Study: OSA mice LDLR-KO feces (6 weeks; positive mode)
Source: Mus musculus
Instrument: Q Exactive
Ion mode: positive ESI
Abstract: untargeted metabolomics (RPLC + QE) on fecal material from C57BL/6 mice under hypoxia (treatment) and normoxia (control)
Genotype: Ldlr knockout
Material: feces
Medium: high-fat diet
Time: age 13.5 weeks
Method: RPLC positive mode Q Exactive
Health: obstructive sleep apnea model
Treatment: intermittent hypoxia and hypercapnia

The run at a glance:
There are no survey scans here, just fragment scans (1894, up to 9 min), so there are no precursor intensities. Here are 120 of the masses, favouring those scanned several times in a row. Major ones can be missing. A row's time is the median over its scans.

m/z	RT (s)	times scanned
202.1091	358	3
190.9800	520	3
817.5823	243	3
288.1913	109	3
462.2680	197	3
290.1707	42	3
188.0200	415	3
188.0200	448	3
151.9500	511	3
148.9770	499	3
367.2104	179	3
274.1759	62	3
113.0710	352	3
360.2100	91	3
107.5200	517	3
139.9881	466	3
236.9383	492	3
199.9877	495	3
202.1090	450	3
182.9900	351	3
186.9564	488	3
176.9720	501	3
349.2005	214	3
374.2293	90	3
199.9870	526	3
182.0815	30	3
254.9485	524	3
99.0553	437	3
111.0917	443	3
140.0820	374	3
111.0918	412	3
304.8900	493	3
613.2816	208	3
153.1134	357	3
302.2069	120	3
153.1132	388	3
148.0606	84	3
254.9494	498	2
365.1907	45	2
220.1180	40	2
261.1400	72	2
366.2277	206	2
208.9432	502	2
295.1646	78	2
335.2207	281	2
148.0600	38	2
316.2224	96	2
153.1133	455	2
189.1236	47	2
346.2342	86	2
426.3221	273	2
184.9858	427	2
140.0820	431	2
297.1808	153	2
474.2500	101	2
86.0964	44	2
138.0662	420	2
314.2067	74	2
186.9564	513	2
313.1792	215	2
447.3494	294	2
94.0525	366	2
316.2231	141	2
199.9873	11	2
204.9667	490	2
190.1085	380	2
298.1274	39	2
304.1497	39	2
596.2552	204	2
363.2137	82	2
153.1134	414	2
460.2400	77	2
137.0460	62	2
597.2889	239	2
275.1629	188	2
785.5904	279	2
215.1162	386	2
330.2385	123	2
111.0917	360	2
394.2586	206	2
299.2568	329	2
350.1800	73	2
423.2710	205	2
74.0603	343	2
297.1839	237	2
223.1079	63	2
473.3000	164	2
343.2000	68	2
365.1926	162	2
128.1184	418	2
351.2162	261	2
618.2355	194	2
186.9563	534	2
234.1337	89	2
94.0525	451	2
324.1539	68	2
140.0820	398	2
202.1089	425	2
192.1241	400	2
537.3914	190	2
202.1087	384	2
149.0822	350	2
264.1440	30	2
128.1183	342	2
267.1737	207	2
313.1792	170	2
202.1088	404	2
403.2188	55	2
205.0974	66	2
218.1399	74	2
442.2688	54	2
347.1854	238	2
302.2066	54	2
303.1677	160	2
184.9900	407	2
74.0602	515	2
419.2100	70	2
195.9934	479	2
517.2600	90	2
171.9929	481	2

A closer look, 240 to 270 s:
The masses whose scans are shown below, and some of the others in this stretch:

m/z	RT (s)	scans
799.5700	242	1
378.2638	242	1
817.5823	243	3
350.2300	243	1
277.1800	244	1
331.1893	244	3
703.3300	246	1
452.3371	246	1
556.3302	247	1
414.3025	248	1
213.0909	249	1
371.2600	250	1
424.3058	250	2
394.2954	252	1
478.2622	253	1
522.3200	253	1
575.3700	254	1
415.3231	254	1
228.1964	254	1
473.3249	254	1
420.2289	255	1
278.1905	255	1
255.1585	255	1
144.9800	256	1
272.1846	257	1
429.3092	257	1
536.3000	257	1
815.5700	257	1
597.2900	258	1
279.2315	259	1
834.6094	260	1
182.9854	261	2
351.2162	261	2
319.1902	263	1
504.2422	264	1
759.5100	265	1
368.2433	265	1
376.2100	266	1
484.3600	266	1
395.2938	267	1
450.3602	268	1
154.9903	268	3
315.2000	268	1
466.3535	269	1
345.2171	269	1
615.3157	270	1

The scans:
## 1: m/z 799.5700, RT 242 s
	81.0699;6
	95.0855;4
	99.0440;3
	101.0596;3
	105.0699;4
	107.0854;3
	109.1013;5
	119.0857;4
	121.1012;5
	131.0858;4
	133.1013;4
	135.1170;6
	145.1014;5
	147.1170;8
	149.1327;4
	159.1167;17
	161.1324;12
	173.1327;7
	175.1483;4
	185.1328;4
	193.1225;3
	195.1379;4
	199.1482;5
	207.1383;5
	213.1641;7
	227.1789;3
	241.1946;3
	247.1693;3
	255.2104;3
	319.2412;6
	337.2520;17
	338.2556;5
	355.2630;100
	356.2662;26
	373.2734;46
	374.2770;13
Ion formula probably C48H79O9+. Another ion of the same compound would help confirm this. Confidence 0.85.
Peak formulas, by exact mass: 81.0699 C6H9+ | 95.0855 C7H11+ | 105.0699 C8H9+ | 109.1013 C8H13+ | 119.0857 C9H11+ | 121.1012 C9H13+ | 133.1013 C10H13+ | 135.1170 C10H15+ | 145.1014 C11H13+ | 147.1170 C11H15+ | 159.1167 C12H15+ | 161.1324 C12H17+ | 173.1327 C13H17+ | 185.1328 C14H17+ | 199.1482 C15H19+ | 207.1383 C13H19O2+ | 213.1641 C16H21+ | 319.2412 C24H31+ | 337.2520 C24H33O+ | 355.2630 C24H35O2+ | 373.2734 C24H37O3+

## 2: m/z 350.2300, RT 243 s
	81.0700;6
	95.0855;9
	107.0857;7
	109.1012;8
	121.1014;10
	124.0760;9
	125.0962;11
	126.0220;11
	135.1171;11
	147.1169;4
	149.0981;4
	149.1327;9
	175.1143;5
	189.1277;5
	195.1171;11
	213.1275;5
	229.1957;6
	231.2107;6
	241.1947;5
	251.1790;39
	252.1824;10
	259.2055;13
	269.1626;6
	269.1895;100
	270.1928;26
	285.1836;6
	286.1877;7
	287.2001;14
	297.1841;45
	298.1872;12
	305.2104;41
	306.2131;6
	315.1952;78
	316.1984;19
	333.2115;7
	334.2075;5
[M+NH4]+ of C20H28O4; a weak lead is CC(C)(O)c1ccc2c(c1)C(O)CC1C(C)(C(=O)O)CCCC21C or something close to it. Confidence 0.62.
Chance of each structure for C20H28O4 [M+NH4]+: CC(C)(O)c1ccc2c(c1)C(O)CC1C(C)(C(=O)O)CCCC21C (0.27) | CC(CO)c1ccc2c(c1)C(O)CC1C(C)(C(=O)O)CCCC21C (0.12) | 1beta,7beta-Dihydroxydehydroabietic acid, CC(C)c1ccc2c(c1)C(O)CC1C(C)(C(=O)O)CCC(O)C21C (0.05) | CC(C)(O)c1ccc2c(c1)CCC1C(C)(C(=O)O)CCC(O)C21C (0.03) | CC(O)(CO)c1ccc2c(c1)CCC1C(C)(C(=O)O)CCCC21C (0.03) | something else (0.50)
Peak formulas, by exact mass: 81.0700 C6H9+ | 95.0855 C7H11+ | 107.0857 C8H11+ | 109.1012 C8H13+ | 121.1014 C9H13+ | 125.0962 C8H13O+ | 135.1171 C10H15+ | 147.1169 C11H15+ | 149.1327 C11H17+ | 189.1277 C13H17O+ | 229.1957 C17H25+ | 231.2107 C17H27+ | 241.1947 C18H25+ | 251.1790 C19H23+ | 259.2055 C18H27O+ (loss of C2H5NO3) | 269.1895 C19H25O+ | 285.1836 C19H25O2+ | 287.2001 C19H27O2+ (loss of CH5NO2) | 297.1841 C20H25O2+ (loss of 2 H2O + NH3) | 305.2104 C19H29O3+ (loss of CH3NO) | 315.1952 C20H27O3+ (loss of H2O + NH3)

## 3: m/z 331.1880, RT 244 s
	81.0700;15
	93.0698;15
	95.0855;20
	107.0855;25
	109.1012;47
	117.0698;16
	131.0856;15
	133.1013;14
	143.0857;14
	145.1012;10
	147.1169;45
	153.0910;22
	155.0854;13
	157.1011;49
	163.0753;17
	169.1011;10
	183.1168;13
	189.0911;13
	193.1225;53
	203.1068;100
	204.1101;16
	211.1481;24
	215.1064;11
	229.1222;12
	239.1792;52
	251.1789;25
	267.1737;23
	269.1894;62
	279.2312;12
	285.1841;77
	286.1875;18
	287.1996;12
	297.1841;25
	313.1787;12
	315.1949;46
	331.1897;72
C20H27O4+; most likely C20H26O4 as [M+H]+. No structure assigned. Confidence 0.73.
Chance of each structure for C20H26O4 [M+H]+: CC(C(=O)O)c1ccc2c(c1)CCC1C(C)(C(=O)O)CCCC21C (0.18) | 15-Hydroxy-7-oxodehydroabietic acid, CC(C)(O)c1ccc2c(c1)C(=O)CC1C(C)(C(=O)O)CCCC21C (0.05) | something else (0.77)
Peak formulas, by exact mass: 81.0700 C6H9+ | 93.0698 C7H9+ | 95.0855 C7H11+ | 107.0855 C8H11+ | 109.1012 C8H13+ | 117.0698 C9H9+ | 131.0856 C10H11+ | 133.1013 C10H13+ | 143.0857 C11H11+ | 145.1012 C11H13+ | 147.1169 C11H15+ | 153.0910 C9H13O2+ | 155.0854 C12H11+ | 157.1011 C12H13+ | 163.0753 C10H11O2+ | 169.1011 C13H13+ | 183.1168 C14H15+ | 189.0911 C12H13O2+ | 193.1225 C12H17O2+ | 203.1068 C13H15O2+ | 211.1481 C16H19+ | 215.1064 C14H15O2+ | 229.1222 C15H17O2+ | 239.1792 C18H23+ (loss of C2H4O4) | 251.1789 C19H23+ (loss of CH4O4) | 267.1737 C19H23O+ (loss of CH2O2 + H2O) | 269.1894 C19H25O+ (loss of CH2O3) | 285.1841 C19H25O2+ (loss of CH2O2) | 287.1996 C19H27O2+ (loss of CO2) | 313.1787 C20H25O3+ (loss of H2O) | 331.1897 C20H27O4+ precursor

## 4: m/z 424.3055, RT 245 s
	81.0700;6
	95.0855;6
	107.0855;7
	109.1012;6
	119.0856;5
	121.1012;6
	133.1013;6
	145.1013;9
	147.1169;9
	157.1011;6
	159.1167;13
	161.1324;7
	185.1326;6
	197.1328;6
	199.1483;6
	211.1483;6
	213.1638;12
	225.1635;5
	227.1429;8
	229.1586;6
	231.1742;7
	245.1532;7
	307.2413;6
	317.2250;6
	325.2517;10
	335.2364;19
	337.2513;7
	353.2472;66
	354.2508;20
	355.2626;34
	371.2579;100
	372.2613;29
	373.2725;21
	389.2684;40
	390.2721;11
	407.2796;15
[M+NH4]+ of C24H38O5; best candidate, uncertain: 3-alpha-7-beta-12-keto, CC(CCC(=O)O)C1CCC2C3C(O)CC4CC(O)CCC4(C)C3CC(=O)C12C. Confidence 0.55. Likely class: Steroids and steroid derivatives.
Chance of each structure for C24H38O5 [M+NH4]+: 3-alpha-7-beta-12-keto, CC(CCC(=O)O)C1CCC2C3C(O)CC4CC(O)CCC4(C)C3CC(=O)C12C (0.55) | 3alpha,12beta-Dihydroxy-11-oxo-5beta-cholan-24-oic Acid, CC(CCC(=O)O)C1CCC2C3CCC4CC(O)CCC4(C)C3C(=O)C(O)C12C (0.12) | CC(CCC(=O)O)C1CCC2C3CCC4CC(O)CC(=O)C4(C)C3CC(O)C12C (0.07) | 3alpha,9alpha-Dihydroxy-11-oxo-5beta-cholan-24-oic Acid, CC(CCC(=O)O)C1CCC2C3CCC4CC(O)CCC4(C)C3(O)C(=O)CC12C (0.07) | 6beta,12alpha-Dihydroxy-3-oxo-5beta-cholan-24-oic Acid, CC(CCC(=O)O)C1CCC2C3CC(O)C4CC(=O)CCC4(C)C3CC(O)C12C (0.04) | something else (0.15)
Peak formulas, by exact mass: 81.0700 C6H9+ | 95.0855 C7H11+ | 107.0855 C8H11+ | 109.1012 C8H13+ | 119.0856 C9H11+ | 121.1012 C9H13+ | 133.1013 C10H13+ | 145.1013 C11H13+ | 147.1169 C11H15+ | 157.1011 C12H13+ | 159.1167 C12H15+ | 161.1324 C12H17+ | 185.1326 C14H17+ | 197.1328 C15H17+ | 199.1483 C15H19+ | 211.1483 C16H19+ | 213.1638 C16H21+ | 225.1635 C17H21+ | 227.1429 C16H19O+ | 229.1586 C16H21O+ | 231.1742 C16H23O+ | 307.2413 C23H31+ | 325.2517 C23H33O+ | 335.2364 C24H31O+ | 353.2472 C24H33O2+ | 371.2579 C24H35O3+ (loss of 2 H2O + NH3) | 389.2684 C24H37O4+ (loss of H2O + NH3) | 407.2796 C24H39O5+ (loss of NH3)

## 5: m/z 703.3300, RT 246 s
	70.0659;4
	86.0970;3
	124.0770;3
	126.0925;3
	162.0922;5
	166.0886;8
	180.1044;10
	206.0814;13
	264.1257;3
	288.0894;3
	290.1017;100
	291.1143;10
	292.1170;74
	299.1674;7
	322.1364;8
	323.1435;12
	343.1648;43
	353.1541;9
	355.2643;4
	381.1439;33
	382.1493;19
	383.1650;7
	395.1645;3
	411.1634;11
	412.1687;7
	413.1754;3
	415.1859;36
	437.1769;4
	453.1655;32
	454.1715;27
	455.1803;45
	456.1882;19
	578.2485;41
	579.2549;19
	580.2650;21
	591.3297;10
Ion formula probably C38H47N4O9+. This scan alone may not settle the call. Confidence 0.61.
Peak formulas, by exact mass: 162.0922 C10H12NO+ | 206.0814 C11H12NO3+ | 290.1017 C15H16NO5+ | 292.1170 C15H18NO5+ | 343.1648 C19H23N2O4+ | 381.1439 C21H21N2O5+ | 382.1493 C18H24NO8+ | 383.1650 C26H23O3+ | 411.1634 C20H27O9+ | 415.1859 C22H27N2O6+ | 453.1655 C24H25N2O7+ | 578.2485 C31H36N3O8+ | 579.2549 C31H37N3O8+• | 580.2650 C31H38N3O8+

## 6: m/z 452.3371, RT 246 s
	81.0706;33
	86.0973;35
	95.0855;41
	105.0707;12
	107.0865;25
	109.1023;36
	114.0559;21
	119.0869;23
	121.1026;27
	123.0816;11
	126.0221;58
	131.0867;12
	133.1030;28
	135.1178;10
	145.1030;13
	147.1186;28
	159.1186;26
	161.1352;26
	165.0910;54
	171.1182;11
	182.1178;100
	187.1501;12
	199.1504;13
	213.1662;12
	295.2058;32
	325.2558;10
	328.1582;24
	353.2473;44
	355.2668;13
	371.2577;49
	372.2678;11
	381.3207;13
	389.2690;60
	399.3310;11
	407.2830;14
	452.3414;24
Ion formula probably C26H46NO5+. This scan alone may not settle the call. Confidence 0.88.
Peak formulas, by exact mass: 81.0706 C6H9+ | 95.0855 C7H11+ | 105.0707 C8H9+ | 107.0865 C8H11+ | 123.0816 C8H11O+ | 135.1178 C10H15+ | 165.0910 C10H13O2+ | 182.1178 C10H16NO2+ | 353.2473 C24H33O2+ | 371.2577 C24H35O3+ | 372.2678 C24H36O3+• | 389.2690 C24H37O4+ | 452.3414 C26H46NO5+ precursor

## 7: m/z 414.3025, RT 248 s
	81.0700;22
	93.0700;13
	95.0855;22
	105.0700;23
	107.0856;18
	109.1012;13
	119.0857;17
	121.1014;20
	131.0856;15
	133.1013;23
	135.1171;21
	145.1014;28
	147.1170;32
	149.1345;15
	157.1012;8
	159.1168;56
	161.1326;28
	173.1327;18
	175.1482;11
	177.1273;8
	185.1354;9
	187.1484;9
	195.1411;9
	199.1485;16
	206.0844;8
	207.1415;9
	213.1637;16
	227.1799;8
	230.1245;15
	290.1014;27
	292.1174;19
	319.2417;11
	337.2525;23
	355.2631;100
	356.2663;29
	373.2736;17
[M+H-2H2O]+ of C26H43NO5; a weak lead is Glycoursodeoxycholic acid, CC(CCC(=O)NCC(=O)O)C1CCC2C3C(O)CC4CC(O)CCC4(C)C3CCC12C or something close to it. Confidence 0.69.
Chance of each structure: Glycoursodeoxycholic acid, CC(CCC(=O)NCC(=O)O)C1CCC2C3C(O)CC4CC(O)CCC4(C)C3CCC12C as [M+H-2H2O]+ (0.20) | Glycohyodeoxycholic acid, CC(CCC(=O)NCC(=O)O)C1CCC2C3CC(O)C4CC(O)CCC4(C)C3CCC12C as [M+H-2H2O]+ (0.08) | CC(CCC(=O)O)C1CCC2C3C(O)CC4CC(OC(=O)CN)CCC4(C)C3CCC12C as [M+H-2H2O]+ (0.07) | CC(CCC(=O)NCC(=O)O)C1CCC2C3CC=C4CC(O)CCC4(C)C3CCC12C as [M+H-H2O]+ (0.04) | something else (0.61)
Peak formulas, by exact mass: 81.0700 C6H9+ | 93.0700 C7H9+ | 95.0855 C7H11+ | 105.0700 C8H9+ | 107.0856 C8H11+ | 109.1012 C8H13+ | 119.0857 C9H11+ | 121.1014 C9H13+ | 131.0856 C10H11+ | 133.1013 C10H13+ | 135.1171 C10H15+ | 145.1014 C11H13+ | 147.1170 C11H15+ | 157.1012 C12H13+ | 159.1168 C12H15+ | 161.1326 C12H17+ | 173.1327 C13H17+ | 175.1482 C13H19+ | 177.1273 C12H17O+ | 187.1484 C14H19+ | 199.1485 C15H19+ | 213.1637 C16H21+ | 227.1799 C17H23+ | 319.2417 C24H31+ | 337.2525 C24H33O+ (loss of C2H7NO2) | 355.2631 C24H35O2+ (loss of C2H5NO) | 373.2736 C24H37O3+ (loss of C2H3N)

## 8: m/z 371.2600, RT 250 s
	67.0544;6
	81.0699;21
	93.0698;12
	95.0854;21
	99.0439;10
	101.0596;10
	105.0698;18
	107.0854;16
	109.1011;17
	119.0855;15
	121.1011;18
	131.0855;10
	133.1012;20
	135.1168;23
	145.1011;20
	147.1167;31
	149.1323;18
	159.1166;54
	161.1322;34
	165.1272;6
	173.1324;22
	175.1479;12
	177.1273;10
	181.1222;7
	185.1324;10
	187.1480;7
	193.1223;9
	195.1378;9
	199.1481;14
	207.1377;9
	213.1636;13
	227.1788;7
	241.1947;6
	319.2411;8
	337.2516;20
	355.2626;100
Comes out with scan 4, and the two masses fit one molecule, C24H38O5, as [M+NH4]+ there and [M+H-2H2O]+ here. The ion is then C24H35O3+.
Chance of each structure for C24H38O5 [M+H-2H2O]+: CC(CCC(=O)O)C1CCC2C3C(O)C(=O)C4CC(O)CCC4(C)C3CCC12C (0.10) | something else (0.90)
Peak formulas, by exact mass: 67.0544 C5H7+ | 81.0699 C6H9+ | 93.0698 C7H9+ | 95.0854 C7H11+ | 99.0439 C5H7O2+ | 101.0596 C5H9O2+ | 105.0698 C8H9+ | 107.0854 C8H11+ | 109.1011 C8H13+ | 119.0855 C9H11+ | 121.1011 C9H13+ | 131.0855 C10H11+ | 133.1012 C10H13+ | 135.1168 C10H15+ | 145.1011 C11H13+ | 147.1167 C11H15+ | 149.1323 C11H17+ | 159.1166 C12H15+ | 161.1322 C12H17+ | 165.1272 C11H17O+ | 173.1324 C13H17+ | 175.1479 C13H19+ | 177.1273 C12H17O+ | 181.1222 C11H17O2+ | 185.1324 C14H17+ | 187.1480 C14H19+ | 193.1223 C12H17O2+ | 195.1378 C12H19O2+ | 199.1481 C15H19+ | 207.1377 C13H19O2+ | 213.1636 C16H21+ | 227.1788 C17H23+ | 241.1947 C18H25+

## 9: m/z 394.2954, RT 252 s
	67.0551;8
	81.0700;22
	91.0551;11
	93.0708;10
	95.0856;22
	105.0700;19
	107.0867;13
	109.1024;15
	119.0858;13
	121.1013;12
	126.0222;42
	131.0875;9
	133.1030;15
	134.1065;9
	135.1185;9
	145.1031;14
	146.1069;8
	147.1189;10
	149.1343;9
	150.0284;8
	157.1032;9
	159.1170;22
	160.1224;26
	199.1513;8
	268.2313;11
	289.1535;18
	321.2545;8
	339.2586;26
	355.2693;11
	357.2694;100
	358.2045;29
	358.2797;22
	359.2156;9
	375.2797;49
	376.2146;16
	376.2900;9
Fragments with one fitting formula: 159.1170 C12H15+, 121.1013 C9H13+, 119.0858 C9H11+, 105.0700 C8H9+, 95.0856 C7H11+, 93.0708 C7H9+, 91.0551 C7H7+, 81.0700 C6H9+, 67.0551 C5H7+.

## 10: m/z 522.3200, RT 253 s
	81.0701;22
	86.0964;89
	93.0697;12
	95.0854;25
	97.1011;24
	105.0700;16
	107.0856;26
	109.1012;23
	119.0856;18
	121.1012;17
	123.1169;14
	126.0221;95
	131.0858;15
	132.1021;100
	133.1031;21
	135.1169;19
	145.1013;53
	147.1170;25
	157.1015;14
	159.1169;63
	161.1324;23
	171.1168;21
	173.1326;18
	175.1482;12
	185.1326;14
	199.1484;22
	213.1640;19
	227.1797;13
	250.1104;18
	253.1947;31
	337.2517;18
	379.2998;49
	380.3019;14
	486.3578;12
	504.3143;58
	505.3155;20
Fragments with one fitting formula: 173.1326 C13H17+, 171.1168 C13H15+, 161.1324 C12H17+, 159.1169 C12H15+, 157.1015 C12H13+, 147.1170 C11H15+, 145.1013 C11H13+, 135.1169 C10H15+, 131.0858 C10H11+, 123.1169 C9H15+, 121.1012 C9H13+, 119.0856 C9H11+, 109.1012 C8H13+, 107.0856 C8H11+, 105.0700 C8H9+, 97.1011 C7H13+, 95.0854 C7H11+, 93.0697 C7H9+, 86.0964 C5H12N+, 81.0701 C6H9+. Possible markers: 86.0964 (leucine or isoleucine immonium).

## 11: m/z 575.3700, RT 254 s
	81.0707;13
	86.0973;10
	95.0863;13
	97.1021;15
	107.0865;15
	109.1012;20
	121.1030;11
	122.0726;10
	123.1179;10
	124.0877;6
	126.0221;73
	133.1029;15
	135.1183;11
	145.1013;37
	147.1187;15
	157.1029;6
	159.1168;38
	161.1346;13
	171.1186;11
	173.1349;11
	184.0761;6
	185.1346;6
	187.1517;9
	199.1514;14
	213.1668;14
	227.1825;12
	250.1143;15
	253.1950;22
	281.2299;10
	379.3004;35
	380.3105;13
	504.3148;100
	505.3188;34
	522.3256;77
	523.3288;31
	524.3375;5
[M+NH4]+ of C29H51NO7S; a weak lead is CC(CCCC(C)C1CCC2C3C(O)CC4CC(O)CCC4(C)C3CC(O)C12C)C(=O)NCCS(=O)(=O)O or something close to it. Confidence 0.52.
Chance of each structure for C29H51NO7S [M+NH4]+: CC(CCCC(C)C1CCC2C3C(O)CC4CC(O)CCC4(C)C3CC(O)C12C)C(=O)NCCS(=O)(=O)O (0.27) | CC(CCCC(C)C1CCC2C3C(O)CC4CC(O)CC(O)C4(C)C3CCC12C)C(=O)NCCS(=O)(=O)O (0.03) | something else (0.70)
Peak formulas, by exact mass: 81.0707 C6H9+ | 86.0973 C5H12N+ | 95.0863 C7H11+ | 97.1021 C7H13+ | 107.0865 C8H11+ | 109.1012 C8H13+ | 122.0726 C8H10O+• | 123.1179 C9H15+ | 126.0221 C2H8NO3S+ | 145.1013 C11H13+ | 159.1168 C12H15+ | 173.1349 C10H21S+ | 184.0761 C12H10NO+ | 187.1517 C11H23S+ | 199.1514 C12H23S+ | 213.1668 C13H25S+ | 227.1825 C14H27S+ | 250.1143 C13H18N2OS+• | 253.1950 C19H25+ | 281.2299 C18H33S+ | 504.3148 C29H46NO4S+ | 522.3256 C29H48NO5S+ (loss of 2 H2O + NH3)

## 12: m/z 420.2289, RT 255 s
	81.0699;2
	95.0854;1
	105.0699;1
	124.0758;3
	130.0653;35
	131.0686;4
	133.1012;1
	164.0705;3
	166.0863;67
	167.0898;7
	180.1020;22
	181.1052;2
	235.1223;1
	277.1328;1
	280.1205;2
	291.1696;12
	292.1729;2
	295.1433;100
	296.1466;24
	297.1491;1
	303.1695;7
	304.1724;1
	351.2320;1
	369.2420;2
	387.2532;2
Ion formula probably C25H30N3O3+. Confidence 0.61.
Peak formulas, by exact mass: 130.0653 C9H8N+ | 166.0863 C9H12NO2+ | 180.1020 C10H14NO2+ | 291.1696 C16H23N2O3+ | 295.1433 C18H19N2O2+ | 303.1695 C17H23N2O3+

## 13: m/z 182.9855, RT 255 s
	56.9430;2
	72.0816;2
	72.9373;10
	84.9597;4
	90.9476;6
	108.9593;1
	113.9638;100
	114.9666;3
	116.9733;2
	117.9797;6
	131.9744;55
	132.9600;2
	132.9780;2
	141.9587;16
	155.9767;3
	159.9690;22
Reads as inorganic or metal-containing ion. Confidence 0.80.

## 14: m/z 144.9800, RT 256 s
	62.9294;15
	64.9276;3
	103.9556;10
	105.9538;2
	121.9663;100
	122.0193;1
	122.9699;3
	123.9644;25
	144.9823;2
Reads as inorganic or metal-containing ion. Confidence 0.80.

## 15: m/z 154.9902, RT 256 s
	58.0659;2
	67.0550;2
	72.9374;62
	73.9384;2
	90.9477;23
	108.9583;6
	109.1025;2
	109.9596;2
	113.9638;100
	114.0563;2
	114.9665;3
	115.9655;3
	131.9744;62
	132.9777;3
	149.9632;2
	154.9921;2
Reads as inorganic or metal-containing ion. Confidence 0.80.

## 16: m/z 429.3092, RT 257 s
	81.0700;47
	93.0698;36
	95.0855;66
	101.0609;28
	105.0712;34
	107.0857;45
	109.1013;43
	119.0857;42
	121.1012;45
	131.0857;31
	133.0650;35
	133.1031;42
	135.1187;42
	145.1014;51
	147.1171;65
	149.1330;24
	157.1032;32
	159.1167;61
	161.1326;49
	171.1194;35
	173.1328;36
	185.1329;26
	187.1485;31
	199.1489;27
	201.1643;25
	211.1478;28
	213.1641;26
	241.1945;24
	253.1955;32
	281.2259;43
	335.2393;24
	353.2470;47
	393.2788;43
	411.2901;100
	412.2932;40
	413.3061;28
Ion formula probably C21H41N4O5+. The call may need more than this one scan. Confidence 0.58.
Peak formulas, by exact mass: 81.0700 C6H9+ | 93.0698 C7H9+ | 95.0855 C7H11+ | 107.0857 C8H11+ | 109.1013 C8H13+ | 119.0857 C9H11+ | 121.1012 C9H13+ | 131.0857 C10H11+ | 133.0650 C9H9O+ | 145.1014 C11H13+ | 147.1171 C11H15+ | 149.1330 C11H17+ | 159.1167 C12H15+ | 161.1326 C12H17+ | 173.1328 C13H17+ | 185.1329 C14H17+ | 187.1485 C14H19+ | 199.1489 C15H19+ | 201.1643 C15H21+ | 211.1478 C16H19+ | 213.1641 C16H21+ | 241.1945 C18H25+ | 253.1955 C19H25+

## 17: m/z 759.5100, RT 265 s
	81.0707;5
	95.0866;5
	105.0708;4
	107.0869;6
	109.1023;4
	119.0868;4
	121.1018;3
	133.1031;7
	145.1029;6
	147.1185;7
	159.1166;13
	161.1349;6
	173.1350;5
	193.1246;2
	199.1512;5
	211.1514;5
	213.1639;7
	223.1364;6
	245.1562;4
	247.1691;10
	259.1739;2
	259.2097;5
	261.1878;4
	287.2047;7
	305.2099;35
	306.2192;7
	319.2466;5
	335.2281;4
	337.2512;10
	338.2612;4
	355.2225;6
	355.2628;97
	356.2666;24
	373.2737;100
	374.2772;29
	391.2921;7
Fragments with one fitting formula: 159.1166 C12H15+, 81.0707 C6H9+.

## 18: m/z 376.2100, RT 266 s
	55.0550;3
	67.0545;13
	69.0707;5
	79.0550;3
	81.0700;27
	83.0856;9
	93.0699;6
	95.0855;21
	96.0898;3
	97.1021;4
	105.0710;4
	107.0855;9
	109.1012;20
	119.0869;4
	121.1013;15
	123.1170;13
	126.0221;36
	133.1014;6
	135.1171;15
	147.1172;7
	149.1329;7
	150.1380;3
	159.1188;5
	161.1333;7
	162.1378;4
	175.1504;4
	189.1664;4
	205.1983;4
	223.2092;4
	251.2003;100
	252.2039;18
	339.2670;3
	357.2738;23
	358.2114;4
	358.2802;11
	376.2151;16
Fragments with one fitting formula: 161.1333 C12H17+, 149.1329 C11H17+, 147.1172 C11H15+, 135.1171 C10H15+, 133.1014 C10H13+, 123.1170 C9H15+, 121.1013 C9H13+, 109.1012 C8H13+, 107.0855 C8H11+, 95.0855 C7H11+, 93.0699 C7H9+, 83.0856 C6H11+, 81.0700 C6H9+, 67.0545 C5H7+.

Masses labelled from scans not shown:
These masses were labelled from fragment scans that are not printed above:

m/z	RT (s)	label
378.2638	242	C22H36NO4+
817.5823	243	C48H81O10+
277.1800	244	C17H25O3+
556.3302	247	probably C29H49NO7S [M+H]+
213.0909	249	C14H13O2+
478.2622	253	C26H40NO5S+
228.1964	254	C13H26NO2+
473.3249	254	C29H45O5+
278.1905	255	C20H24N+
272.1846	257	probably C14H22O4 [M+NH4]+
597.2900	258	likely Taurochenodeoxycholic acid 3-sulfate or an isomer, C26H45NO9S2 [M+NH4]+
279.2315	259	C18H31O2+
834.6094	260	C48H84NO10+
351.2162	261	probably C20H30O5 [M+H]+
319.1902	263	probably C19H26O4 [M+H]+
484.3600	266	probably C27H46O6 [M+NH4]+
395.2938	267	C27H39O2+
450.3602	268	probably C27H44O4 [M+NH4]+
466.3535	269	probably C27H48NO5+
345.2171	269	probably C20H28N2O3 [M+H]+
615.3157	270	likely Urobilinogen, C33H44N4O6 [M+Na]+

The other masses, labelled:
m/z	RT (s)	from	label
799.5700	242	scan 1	tentatively C48H79O9+
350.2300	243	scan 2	tentatively CC(C)(O)c1ccc2c(c1)C(O)CC1C(C)(C(=O)O)CCCC21C or an isomer, C20H28O4 [M+NH4]+
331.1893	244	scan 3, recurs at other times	probably C20H26O4 [M+H]+ (perhaps background, or a peak's tail)
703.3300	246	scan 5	tentatively C38H47N4O9+
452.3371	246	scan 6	tentatively C26H46NO5+
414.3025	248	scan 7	tentatively Glycoursodeoxycholic acid or an isomer, C26H43NO5 [M+H-2H2O]+
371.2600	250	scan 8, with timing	probably [M+H-2H2O]+ of the molecule that gives 424.3058 (tentatively 3-alpha-7-beta-12-keto)
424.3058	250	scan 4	tentatively 3-alpha-7-beta-12-keto, C24H38O5 [M+NH4]+
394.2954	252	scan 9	unassigned
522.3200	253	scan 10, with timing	probably [M+H-2H2O]+ of the molecule that gives 575.3700 (C29H51NO7S)
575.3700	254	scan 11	tentatively CC(CCCC(C)C1CCC2C3C(O)CC4CC(O)CCC4(C)C3CC(O)C12C)C(=O)NCCS(=O)(=O)O or an isomer, C29H51NO7S [M+NH4]+
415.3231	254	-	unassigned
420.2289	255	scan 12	tentatively C25H30N3O3+
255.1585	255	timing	probably [M+H]+ of the molecule that gives 272.1846 (C14H22O4)
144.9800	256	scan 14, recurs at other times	probably an inorganic or metal-containing ion (perhaps background, or a peak's tail)
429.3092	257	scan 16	tentatively C21H41N4O5+
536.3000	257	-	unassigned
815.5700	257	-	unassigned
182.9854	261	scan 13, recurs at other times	probably an inorganic or metal-containing ion (perhaps background, or a peak's tail)
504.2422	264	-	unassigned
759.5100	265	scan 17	unassigned
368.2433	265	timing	probably [M+NH4]+ of the molecule that gives 351.2162 (C20H30O5)
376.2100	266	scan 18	unassigned
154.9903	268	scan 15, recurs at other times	probably an inorganic or metal-containing ion (perhaps background, or a peak's tail)
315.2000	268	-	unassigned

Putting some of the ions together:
- At 250 s, 2 masses probably come from one molecule, tentatively 3-alpha-7-beta-12-keto (C24H38O5): 424.3058 [M+NH4]+ and 371.2600 [M+H-2H2O]+.
- At 254 s, 2 masses probably come from one molecule, tentatively CC(CCCC(C)C1CCC2C3C(O)CC4CC(O)CCC4(C)C3CC(O)C12C)C(=O)NCCS(=O)(=O)O or an isomer (C29H51NO7S): 575.3700 [M+NH4]+ and 522.3200 [M+H-2H2O]+.
- At 257 s, 2 masses probably come from one molecule, C14H22O4: 272.1846 [M+NH4]+ and 255.1585 [M+H]+.
- At 261 s, 2 masses probably come from one molecule, C20H30O5: 351.2162 [M+H]+ and 368.2433 [M+NH4]+.